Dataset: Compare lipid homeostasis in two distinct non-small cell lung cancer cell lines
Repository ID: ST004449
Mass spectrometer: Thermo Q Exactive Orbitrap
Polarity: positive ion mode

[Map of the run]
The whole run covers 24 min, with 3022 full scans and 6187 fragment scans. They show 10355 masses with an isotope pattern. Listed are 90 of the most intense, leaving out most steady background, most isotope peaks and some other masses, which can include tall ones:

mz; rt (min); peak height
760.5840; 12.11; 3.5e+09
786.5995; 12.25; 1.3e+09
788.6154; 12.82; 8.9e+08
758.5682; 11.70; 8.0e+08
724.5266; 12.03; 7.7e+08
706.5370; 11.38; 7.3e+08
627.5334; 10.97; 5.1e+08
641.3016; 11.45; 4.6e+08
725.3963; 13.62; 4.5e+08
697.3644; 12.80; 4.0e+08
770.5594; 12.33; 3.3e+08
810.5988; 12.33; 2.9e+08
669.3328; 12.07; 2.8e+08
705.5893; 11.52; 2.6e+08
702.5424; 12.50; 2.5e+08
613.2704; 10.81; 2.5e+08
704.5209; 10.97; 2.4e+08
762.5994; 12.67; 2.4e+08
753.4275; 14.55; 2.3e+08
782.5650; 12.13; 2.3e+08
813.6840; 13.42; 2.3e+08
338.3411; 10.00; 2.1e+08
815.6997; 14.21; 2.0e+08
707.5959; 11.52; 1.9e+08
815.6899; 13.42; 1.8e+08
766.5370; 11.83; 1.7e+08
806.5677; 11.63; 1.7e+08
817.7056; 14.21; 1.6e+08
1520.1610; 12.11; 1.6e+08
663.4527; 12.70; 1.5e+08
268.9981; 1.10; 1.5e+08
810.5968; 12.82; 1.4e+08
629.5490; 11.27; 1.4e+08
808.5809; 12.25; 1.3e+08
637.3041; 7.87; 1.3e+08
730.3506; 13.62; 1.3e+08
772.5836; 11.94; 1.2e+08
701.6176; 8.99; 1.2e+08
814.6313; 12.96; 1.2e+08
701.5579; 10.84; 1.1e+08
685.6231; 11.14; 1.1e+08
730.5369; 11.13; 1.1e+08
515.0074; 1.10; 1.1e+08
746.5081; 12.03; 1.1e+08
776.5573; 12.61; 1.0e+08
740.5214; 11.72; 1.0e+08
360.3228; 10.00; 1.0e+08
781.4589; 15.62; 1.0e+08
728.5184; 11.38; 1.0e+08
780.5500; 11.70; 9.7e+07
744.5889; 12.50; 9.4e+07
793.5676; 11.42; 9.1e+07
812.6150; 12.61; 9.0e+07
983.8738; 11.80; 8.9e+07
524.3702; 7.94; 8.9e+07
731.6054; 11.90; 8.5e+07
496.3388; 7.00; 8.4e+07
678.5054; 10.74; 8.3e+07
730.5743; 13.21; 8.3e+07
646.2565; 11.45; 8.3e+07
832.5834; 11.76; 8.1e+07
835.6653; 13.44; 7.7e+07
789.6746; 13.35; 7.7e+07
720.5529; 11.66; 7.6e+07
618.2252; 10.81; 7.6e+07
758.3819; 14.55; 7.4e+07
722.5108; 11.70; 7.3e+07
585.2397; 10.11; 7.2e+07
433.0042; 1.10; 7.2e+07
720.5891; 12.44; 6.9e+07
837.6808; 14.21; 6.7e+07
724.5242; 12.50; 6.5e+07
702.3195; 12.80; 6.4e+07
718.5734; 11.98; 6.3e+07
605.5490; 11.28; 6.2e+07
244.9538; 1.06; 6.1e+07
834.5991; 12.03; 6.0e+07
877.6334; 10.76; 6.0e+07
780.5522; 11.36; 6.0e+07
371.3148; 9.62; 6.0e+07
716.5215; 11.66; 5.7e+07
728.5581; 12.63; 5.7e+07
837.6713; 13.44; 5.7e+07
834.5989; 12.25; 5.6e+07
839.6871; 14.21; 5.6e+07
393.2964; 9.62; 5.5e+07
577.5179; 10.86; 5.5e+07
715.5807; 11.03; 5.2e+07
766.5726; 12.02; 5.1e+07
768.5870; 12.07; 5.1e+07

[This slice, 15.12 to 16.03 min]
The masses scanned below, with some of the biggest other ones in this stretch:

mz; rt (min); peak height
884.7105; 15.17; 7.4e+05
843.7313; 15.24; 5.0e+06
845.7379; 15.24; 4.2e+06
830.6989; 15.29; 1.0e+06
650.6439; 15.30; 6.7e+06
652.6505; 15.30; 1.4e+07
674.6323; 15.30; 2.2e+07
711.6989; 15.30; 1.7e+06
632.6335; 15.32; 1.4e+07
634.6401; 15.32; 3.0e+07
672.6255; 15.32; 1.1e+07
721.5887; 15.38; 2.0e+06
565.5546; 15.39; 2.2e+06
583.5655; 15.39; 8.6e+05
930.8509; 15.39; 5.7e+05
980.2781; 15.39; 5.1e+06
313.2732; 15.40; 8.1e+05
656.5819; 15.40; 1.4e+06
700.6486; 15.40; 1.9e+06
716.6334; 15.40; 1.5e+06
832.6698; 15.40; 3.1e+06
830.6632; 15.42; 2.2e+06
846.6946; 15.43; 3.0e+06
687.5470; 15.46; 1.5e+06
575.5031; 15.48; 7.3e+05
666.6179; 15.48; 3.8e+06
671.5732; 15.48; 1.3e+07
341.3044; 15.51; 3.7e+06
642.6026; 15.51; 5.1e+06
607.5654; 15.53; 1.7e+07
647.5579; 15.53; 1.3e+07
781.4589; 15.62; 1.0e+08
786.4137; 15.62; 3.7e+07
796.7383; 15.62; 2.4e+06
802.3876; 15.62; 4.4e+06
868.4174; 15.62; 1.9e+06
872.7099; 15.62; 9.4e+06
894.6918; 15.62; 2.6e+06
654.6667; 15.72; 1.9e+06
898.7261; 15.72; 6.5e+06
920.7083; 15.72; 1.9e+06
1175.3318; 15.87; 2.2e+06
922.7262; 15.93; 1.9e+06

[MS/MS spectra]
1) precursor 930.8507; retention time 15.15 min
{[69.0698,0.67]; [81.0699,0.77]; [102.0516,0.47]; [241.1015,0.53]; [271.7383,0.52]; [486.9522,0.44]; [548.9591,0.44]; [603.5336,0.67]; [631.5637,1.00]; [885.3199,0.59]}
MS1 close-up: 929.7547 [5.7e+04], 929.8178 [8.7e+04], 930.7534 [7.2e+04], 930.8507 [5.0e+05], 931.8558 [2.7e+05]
Lipid: TG 56:3 (C59H108O6, [M+NH4]+).
Fragment ions:
- 631.5637: C41H75O4+
- 603.5336: C39H71O4+
- 81.0699: C6H9+
- 69.0698: C5H9+

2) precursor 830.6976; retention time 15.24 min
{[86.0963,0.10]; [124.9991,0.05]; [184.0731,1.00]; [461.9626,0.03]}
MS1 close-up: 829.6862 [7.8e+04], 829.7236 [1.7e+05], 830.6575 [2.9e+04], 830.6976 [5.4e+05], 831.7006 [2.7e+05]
[M+H]+ of PC O-40:1, C48H96NO7P. Confidence 0.95.
Fragment ions:
- 184.0731: C5H15NO4P+
- 124.9991: C2H6O4P+
- 86.0963: C5H12N+

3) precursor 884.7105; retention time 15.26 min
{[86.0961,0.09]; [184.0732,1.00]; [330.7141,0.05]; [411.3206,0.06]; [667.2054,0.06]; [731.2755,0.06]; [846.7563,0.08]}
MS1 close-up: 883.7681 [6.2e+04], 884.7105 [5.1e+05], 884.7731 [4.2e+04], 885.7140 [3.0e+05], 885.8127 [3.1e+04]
Tentative composition C51H99NO8P+. Confidence 0.59. Likely class: Glycerophospholipids.
Fragment ions:
- 184.0732: C5H15NO4P+
- 86.0961: C5H12N+

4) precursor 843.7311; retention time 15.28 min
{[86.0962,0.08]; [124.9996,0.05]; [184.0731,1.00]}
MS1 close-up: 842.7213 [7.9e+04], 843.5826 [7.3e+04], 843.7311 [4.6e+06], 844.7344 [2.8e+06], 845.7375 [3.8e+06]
[M+H]+ of SM 44:1;O2, C49H99N2O6P (rule-based lipid annotation).
Fragment ions:
- 184.0731: C5H15NO4P+
- 124.9996: C2H6O4P+
- 86.0962: C5H12N+

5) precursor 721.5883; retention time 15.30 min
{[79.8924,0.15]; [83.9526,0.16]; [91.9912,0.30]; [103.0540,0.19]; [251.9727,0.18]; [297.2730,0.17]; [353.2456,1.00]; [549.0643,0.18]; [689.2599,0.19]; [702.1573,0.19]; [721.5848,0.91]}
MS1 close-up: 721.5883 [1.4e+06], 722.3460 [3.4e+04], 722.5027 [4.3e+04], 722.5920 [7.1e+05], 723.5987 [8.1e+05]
Ion formula C49H78NaO2+; adduct and structure open. Another ion of the same compound would help confirm this.

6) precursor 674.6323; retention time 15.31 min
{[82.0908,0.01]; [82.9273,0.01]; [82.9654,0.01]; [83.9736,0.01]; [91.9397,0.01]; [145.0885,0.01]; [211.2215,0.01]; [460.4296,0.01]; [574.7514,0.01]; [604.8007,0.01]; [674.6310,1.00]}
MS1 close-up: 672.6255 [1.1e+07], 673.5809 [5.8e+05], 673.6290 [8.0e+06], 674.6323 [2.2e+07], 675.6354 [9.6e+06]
Reads as inorganic or metal-containing ion. Confidence 0.65.

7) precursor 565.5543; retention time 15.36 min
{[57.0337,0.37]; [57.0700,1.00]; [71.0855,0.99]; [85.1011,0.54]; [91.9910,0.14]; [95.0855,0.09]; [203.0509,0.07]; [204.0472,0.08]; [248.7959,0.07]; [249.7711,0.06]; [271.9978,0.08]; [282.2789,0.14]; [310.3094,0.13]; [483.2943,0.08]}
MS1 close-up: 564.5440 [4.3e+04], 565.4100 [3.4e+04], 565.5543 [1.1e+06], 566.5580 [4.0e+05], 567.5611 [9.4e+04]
Tentative composition C37H73O3+. Another ion of the same compound would help confirm this. Confidence 0.89.
Fragment ions:
- 95.0855: C7H11+
- 85.1011: C6H13+
- 71.0855: C5H11+
- 57.0700: C4H9+
- 57.0337: C3H5O+

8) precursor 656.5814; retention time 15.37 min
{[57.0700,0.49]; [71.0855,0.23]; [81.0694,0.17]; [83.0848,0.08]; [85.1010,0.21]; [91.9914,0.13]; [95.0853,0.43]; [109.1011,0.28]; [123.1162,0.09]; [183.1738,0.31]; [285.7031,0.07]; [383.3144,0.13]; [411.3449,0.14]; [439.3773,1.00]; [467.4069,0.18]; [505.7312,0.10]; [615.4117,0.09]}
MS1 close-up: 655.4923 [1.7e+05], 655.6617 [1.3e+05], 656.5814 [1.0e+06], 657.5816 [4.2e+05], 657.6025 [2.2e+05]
Lipid: TG 36:0 (C39H74O6, [M+NH4]+).
Fragment ions:
- 467.4069: C29H55O4+
- 439.3773: C27H51O4+
- 411.3449: C25H47O4+
- 383.3144: C23H43O4+
- 183.1738: C12H23O+
- 123.1162: C9H15+
- 109.1011: C8H13+
- 95.0853: C7H11+
- 85.1010: C6H13+
- 83.0848: C6H11+
- 81.0694: C6H9+
- 71.0855: C5H11+
- 57.0700: C4H9+

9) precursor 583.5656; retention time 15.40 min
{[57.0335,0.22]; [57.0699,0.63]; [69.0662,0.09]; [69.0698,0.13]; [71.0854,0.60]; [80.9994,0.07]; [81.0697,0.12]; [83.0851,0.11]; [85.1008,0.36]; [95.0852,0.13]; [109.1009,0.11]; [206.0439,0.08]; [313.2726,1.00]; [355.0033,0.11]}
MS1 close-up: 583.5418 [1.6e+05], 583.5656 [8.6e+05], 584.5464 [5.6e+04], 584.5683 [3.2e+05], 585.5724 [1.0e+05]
Ion formula C37H75O4+; adduct and structure open. Confidence 1.00. Likely class: Glycerolipids.
Fragment ions:
- 313.2726: C19H37O3+
- 109.1009: C8H13+
- 95.0852: C7H11+
- 85.1008: C6H13+
- 83.0851: C6H11+
- 81.0697: C6H9+
- 71.0854: C5H11+
- 69.0698: C5H9+
- 57.0699: C4H9+
- 57.0335: C3H5O+

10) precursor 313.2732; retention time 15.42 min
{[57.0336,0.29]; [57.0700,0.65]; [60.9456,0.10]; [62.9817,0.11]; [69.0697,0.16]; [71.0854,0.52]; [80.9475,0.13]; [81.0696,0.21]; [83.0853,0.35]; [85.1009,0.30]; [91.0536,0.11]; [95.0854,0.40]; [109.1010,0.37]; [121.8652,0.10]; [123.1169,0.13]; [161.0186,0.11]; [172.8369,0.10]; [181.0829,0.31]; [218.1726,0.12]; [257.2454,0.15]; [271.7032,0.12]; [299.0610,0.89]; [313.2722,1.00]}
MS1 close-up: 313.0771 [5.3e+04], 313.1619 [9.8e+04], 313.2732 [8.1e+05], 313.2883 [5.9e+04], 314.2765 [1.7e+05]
Ion formula C19H37O3+; adduct and structure open. Confidence 1.00.
Fragment ions:
- 313.2722: precursor
- 123.1169: C9H15+
- 109.1010: C8H13+
- 95.0854: C7H11+
- 91.0536: C7H7+
- 85.1009: C6H13+
- 83.0853: C6H11+
- 81.0696: C6H9+
- 71.0854: C5H11+
- 69.0697: C5H9+
- 57.0700: C4H9+
- 57.0336: C3H5O+

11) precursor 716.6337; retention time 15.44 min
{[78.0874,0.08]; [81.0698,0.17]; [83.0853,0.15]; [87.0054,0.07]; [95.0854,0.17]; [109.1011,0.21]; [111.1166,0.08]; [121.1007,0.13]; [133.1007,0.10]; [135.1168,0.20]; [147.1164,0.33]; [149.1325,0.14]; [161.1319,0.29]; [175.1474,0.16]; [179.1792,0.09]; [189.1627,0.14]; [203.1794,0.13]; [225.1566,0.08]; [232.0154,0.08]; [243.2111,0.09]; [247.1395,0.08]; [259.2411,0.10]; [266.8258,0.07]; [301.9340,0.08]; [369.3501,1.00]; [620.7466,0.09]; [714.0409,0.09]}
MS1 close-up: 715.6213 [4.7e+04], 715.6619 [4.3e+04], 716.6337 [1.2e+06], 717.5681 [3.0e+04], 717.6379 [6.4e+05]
Fragments are those of a cholesteryl ester. Mass fits CE 22:5, C49H78O2, as [M+NH4]+. The chain is known only by its carbons and double bonds.
Fragment ions:
- 369.3501: C27H45+
- 259.2411: C19H31+
- 243.2111: C18H27+
- 203.1794: C15H23+
- 189.1627: C14H21+
- 179.1792: C13H23+
- 175.1474: C13H19+
- 161.1319: C12H17+
- 149.1325: C11H17+
- 147.1164: C11H15+
- 135.1168: C10H15+
- 133.1007: C10H13+
- 121.1007: C9H13+
- 111.1166: C8H15+
- 109.1011: C8H13+
- 95.0854: C7H11+
- 83.0853: C6H11+
- 81.0698: C6H9+

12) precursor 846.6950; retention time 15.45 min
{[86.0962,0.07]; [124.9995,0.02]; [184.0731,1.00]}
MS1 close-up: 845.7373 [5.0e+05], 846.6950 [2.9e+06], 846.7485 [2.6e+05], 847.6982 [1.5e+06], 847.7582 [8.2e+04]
PC 40:0, C48H96NO8P, [M+H]+; phosphatidylcholine by its class-specific fragments.
Fragment ions:
- 184.0731: C5H15NO4P+
- 86.0962: C5H12N+

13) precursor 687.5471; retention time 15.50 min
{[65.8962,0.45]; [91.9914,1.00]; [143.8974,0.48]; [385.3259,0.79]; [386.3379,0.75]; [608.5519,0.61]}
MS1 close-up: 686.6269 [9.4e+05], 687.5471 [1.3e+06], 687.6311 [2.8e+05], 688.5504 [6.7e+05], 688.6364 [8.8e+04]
Ion formula C45H76KO2+; adduct and structure open. Another ion of the same compound would help confirm this.

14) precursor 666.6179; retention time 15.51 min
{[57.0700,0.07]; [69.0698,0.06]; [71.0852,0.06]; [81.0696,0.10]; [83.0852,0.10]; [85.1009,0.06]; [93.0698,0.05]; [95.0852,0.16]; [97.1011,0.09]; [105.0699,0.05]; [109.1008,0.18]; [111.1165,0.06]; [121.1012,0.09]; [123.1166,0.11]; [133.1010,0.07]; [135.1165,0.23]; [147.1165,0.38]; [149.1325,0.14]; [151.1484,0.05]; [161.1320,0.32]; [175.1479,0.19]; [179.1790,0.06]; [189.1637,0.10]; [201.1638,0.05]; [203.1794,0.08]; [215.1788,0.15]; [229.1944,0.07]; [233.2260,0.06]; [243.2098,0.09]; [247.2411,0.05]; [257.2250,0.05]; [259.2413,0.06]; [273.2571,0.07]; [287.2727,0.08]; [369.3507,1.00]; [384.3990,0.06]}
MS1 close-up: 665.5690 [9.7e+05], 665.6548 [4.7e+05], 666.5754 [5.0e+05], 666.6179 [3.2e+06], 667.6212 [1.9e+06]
Appears at about the same time as scan 13, and together they fit one molecule, C45H76O2, as [M+K]+ there and [M+NH4]+ here. Lipid: CE 18:2 (C45H76O2, [M+NH4]+).
Fragment ions:
- 369.3507: C27H45+
- 287.2727: C21H35+
- 273.2571: C20H33+
- 259.2413: C19H31+
- 257.2250: C19H29+
- 247.2411: C18H31+
- 243.2098: C18H27+
- 233.2260: C17H29+
- 229.1944: C17H25+
- 215.1788: C16H23+
- 203.1794: C15H23+
- 201.1638: C15H21+
- 189.1637: C14H21+
- 179.1790: C13H23+
- 175.1479: C13H19+
- 161.1320: C12H17+
- 151.1484: C11H19+
- 149.1325: C11H17+
- 147.1165: C11H15+
- 135.1165: C10H15+
- 133.1010: C10H13+
- 123.1166: C9H15+
- 121.1012: C9H13+
- 111.1165: C8H15+
- 109.1008: C8H13+
- 105.0699: C8H9+
- 97.1011: C7H13+
- 95.0852: C7H11+
- 93.0698: C7H9+
- 85.1009: C6H13+
- 83.0852: C6H11+
- 81.0696: C6H9+
- 71.0852: C5H11+
- 69.0698: C5H9+
- 57.0700: C4H9+

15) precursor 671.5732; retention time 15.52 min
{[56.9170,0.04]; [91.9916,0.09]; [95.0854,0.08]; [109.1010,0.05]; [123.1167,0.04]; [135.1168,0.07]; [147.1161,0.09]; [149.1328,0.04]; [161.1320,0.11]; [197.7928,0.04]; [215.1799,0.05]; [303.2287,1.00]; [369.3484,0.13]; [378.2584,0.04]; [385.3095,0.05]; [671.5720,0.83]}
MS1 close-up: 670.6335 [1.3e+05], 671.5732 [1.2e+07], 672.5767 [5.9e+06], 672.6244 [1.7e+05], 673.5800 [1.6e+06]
Appears at about the same time as scan 14, and together they fit one molecule, C45H76O2, as [M+NH4]+ there and [M+Na]+ here. A weak lead: CE 18:2, C45H76O2, [M+Na]+. Confidence 0.57.
Fragment ions:
- 671.5720: precursor
- 385.3095: C26H41O2+
- 303.2287: C18H32NaO2+
- 215.1799: C16H23+
- 161.1320: C12H17+
- 149.1328: C11H17+
- 147.1161: C11H15+
- 135.1168: C10H15+
- 123.1167: C9H15+
- 109.1010: C8H13+
- 95.0854: C7H11+

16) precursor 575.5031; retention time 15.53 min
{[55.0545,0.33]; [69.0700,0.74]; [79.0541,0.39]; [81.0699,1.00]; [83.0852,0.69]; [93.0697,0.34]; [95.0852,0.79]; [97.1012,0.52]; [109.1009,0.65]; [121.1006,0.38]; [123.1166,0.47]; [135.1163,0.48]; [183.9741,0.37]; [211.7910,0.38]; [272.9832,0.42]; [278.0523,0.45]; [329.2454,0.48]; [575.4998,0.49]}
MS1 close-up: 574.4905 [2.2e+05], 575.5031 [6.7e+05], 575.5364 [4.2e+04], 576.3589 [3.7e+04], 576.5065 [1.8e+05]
Ion formula C37H67O4+; adduct and structure open. Confidence 0.99.
Fragment ions:
- 575.4998: precursor
- 135.1163: C10H15+
- 123.1166: C9H15+
- 121.1006: C9H13+
- 109.1009: C8H13+
- 97.1012: C7H13+
- 95.0852: C7H11+
- 93.0697: C7H9+
- 83.0852: C6H11+
- 81.0699: C6H9+
- 79.0541: C6H7+
- 69.0700: C5H9+
- 55.0545: C4H7+

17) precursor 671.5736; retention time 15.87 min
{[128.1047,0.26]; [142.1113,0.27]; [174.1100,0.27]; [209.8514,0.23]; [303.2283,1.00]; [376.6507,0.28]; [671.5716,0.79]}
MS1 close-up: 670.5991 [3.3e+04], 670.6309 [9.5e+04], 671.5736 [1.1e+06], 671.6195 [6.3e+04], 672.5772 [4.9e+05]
This mass peaks at the same time as that of scan 14, and together they fit one molecule, C45H76O2, as [M+NH4]+ there and [M+Na]+ here. That would make the ion C45H76NaO2+.

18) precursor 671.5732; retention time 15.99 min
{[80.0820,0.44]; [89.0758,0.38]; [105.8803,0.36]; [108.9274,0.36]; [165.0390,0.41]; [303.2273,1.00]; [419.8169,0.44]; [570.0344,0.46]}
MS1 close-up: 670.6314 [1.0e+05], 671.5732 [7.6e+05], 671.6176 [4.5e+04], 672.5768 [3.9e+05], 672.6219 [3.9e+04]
This mass peaks at the same time as that of scan 14, and the two masses fit one molecule, C45H76O2, as [M+NH4]+ there and [M+Na]+ here. The ion is then C45H76NaO2+.

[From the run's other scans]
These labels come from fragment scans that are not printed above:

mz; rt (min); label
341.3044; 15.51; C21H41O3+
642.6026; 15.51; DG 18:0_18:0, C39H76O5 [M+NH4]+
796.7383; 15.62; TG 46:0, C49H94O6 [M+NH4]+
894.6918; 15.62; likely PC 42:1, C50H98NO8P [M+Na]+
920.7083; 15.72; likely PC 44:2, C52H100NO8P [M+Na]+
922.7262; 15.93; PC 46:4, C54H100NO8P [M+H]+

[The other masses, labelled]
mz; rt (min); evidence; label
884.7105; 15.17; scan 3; tentatively C51H99NO8P+
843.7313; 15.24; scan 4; SM 44:1;O2, C49H99N2O6P [M+H]+
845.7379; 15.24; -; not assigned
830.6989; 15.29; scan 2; PC O-40:1, C48H96NO7P [M+H]+
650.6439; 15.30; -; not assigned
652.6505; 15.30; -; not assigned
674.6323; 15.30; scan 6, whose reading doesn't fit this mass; not assigned
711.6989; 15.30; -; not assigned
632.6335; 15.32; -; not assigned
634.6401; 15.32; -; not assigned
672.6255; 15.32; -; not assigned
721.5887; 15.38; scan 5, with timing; probably [M+Na]+ of the molecule that gives 716.6334 (CE 22:5)
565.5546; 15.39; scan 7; tentatively C37H73O3+
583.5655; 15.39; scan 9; C37H75O4+
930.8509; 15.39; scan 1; TG 56:3, C59H108O6 [M+NH4]+
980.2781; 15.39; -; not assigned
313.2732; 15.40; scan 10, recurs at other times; C19H37O3+ (perhaps background, or a peak's tail)
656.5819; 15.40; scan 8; TG 36:0, C39H74O6 [M+NH4]+
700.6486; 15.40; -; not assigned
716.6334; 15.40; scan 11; CE 22:5, C49H78O2 [M+NH4]+
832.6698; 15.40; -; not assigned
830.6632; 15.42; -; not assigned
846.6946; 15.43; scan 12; PC 40:0, C48H96NO8P [M+H]+
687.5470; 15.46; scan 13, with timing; probably [M+K]+ of the molecule that gives 666.6179 (CE 18:2)
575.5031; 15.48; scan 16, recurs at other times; C37H67O4+ (perhaps background, or a peak's tail)
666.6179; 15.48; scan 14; CE 18:2, C45H76O2 [M+NH4]+
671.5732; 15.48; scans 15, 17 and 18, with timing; probably [M+Na]+ of the molecule that gives 666.6179 (CE 18:2)
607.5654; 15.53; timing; probably [M+H-H2O]+ of the molecule that gives 642.6026 (DG 18:0_18:0)
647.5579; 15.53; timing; probably [M+Na]+ of the molecule that gives 642.6026 (DG 18:0_18:0)
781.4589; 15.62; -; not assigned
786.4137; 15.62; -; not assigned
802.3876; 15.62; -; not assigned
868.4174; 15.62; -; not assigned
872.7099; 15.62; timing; probably [M+H]+ of the molecule that gives 894.6918 (likely PC 42:1)
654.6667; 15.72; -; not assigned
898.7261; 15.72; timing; probably [M+H]+ of the molecule that gives 920.7083 (likely PC 44:2)
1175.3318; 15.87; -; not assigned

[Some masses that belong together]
- At 15.40 min, 2 masses probably come from one molecule, CE 22:5 (C49H78O2): 716.6334 [M+NH4]+ and 721.5887 [M+Na]+.
- At 15.48 min, 3 masses probably come from one molecule, CE 18:2 (C45H76O2): 666.6179 [M+NH4]+, 671.5732 [M+Na]+ and 687.5470 [M+K]+.
- At 15.51 min, 3 masses probably come from one molecule, DG 18:0_18:0 (C39H76O5): 642.6026 [M+NH4]+, 647.5579 [M+Na]+ and 607.5654 [M+H-H2O]+.
- At 15.62 min, 2 masses probably come from one molecule, likely PC 42:1 (C50H98NO8P): 894.6918 [M+Na]+ and 872.7099 [M+H]+.
- At 15.72 min, 2 masses probably come from one molecule, likely PC 44:2 (C52H100NO8P): 920.7083 [M+Na]+ and 898.7261 [M+H]+.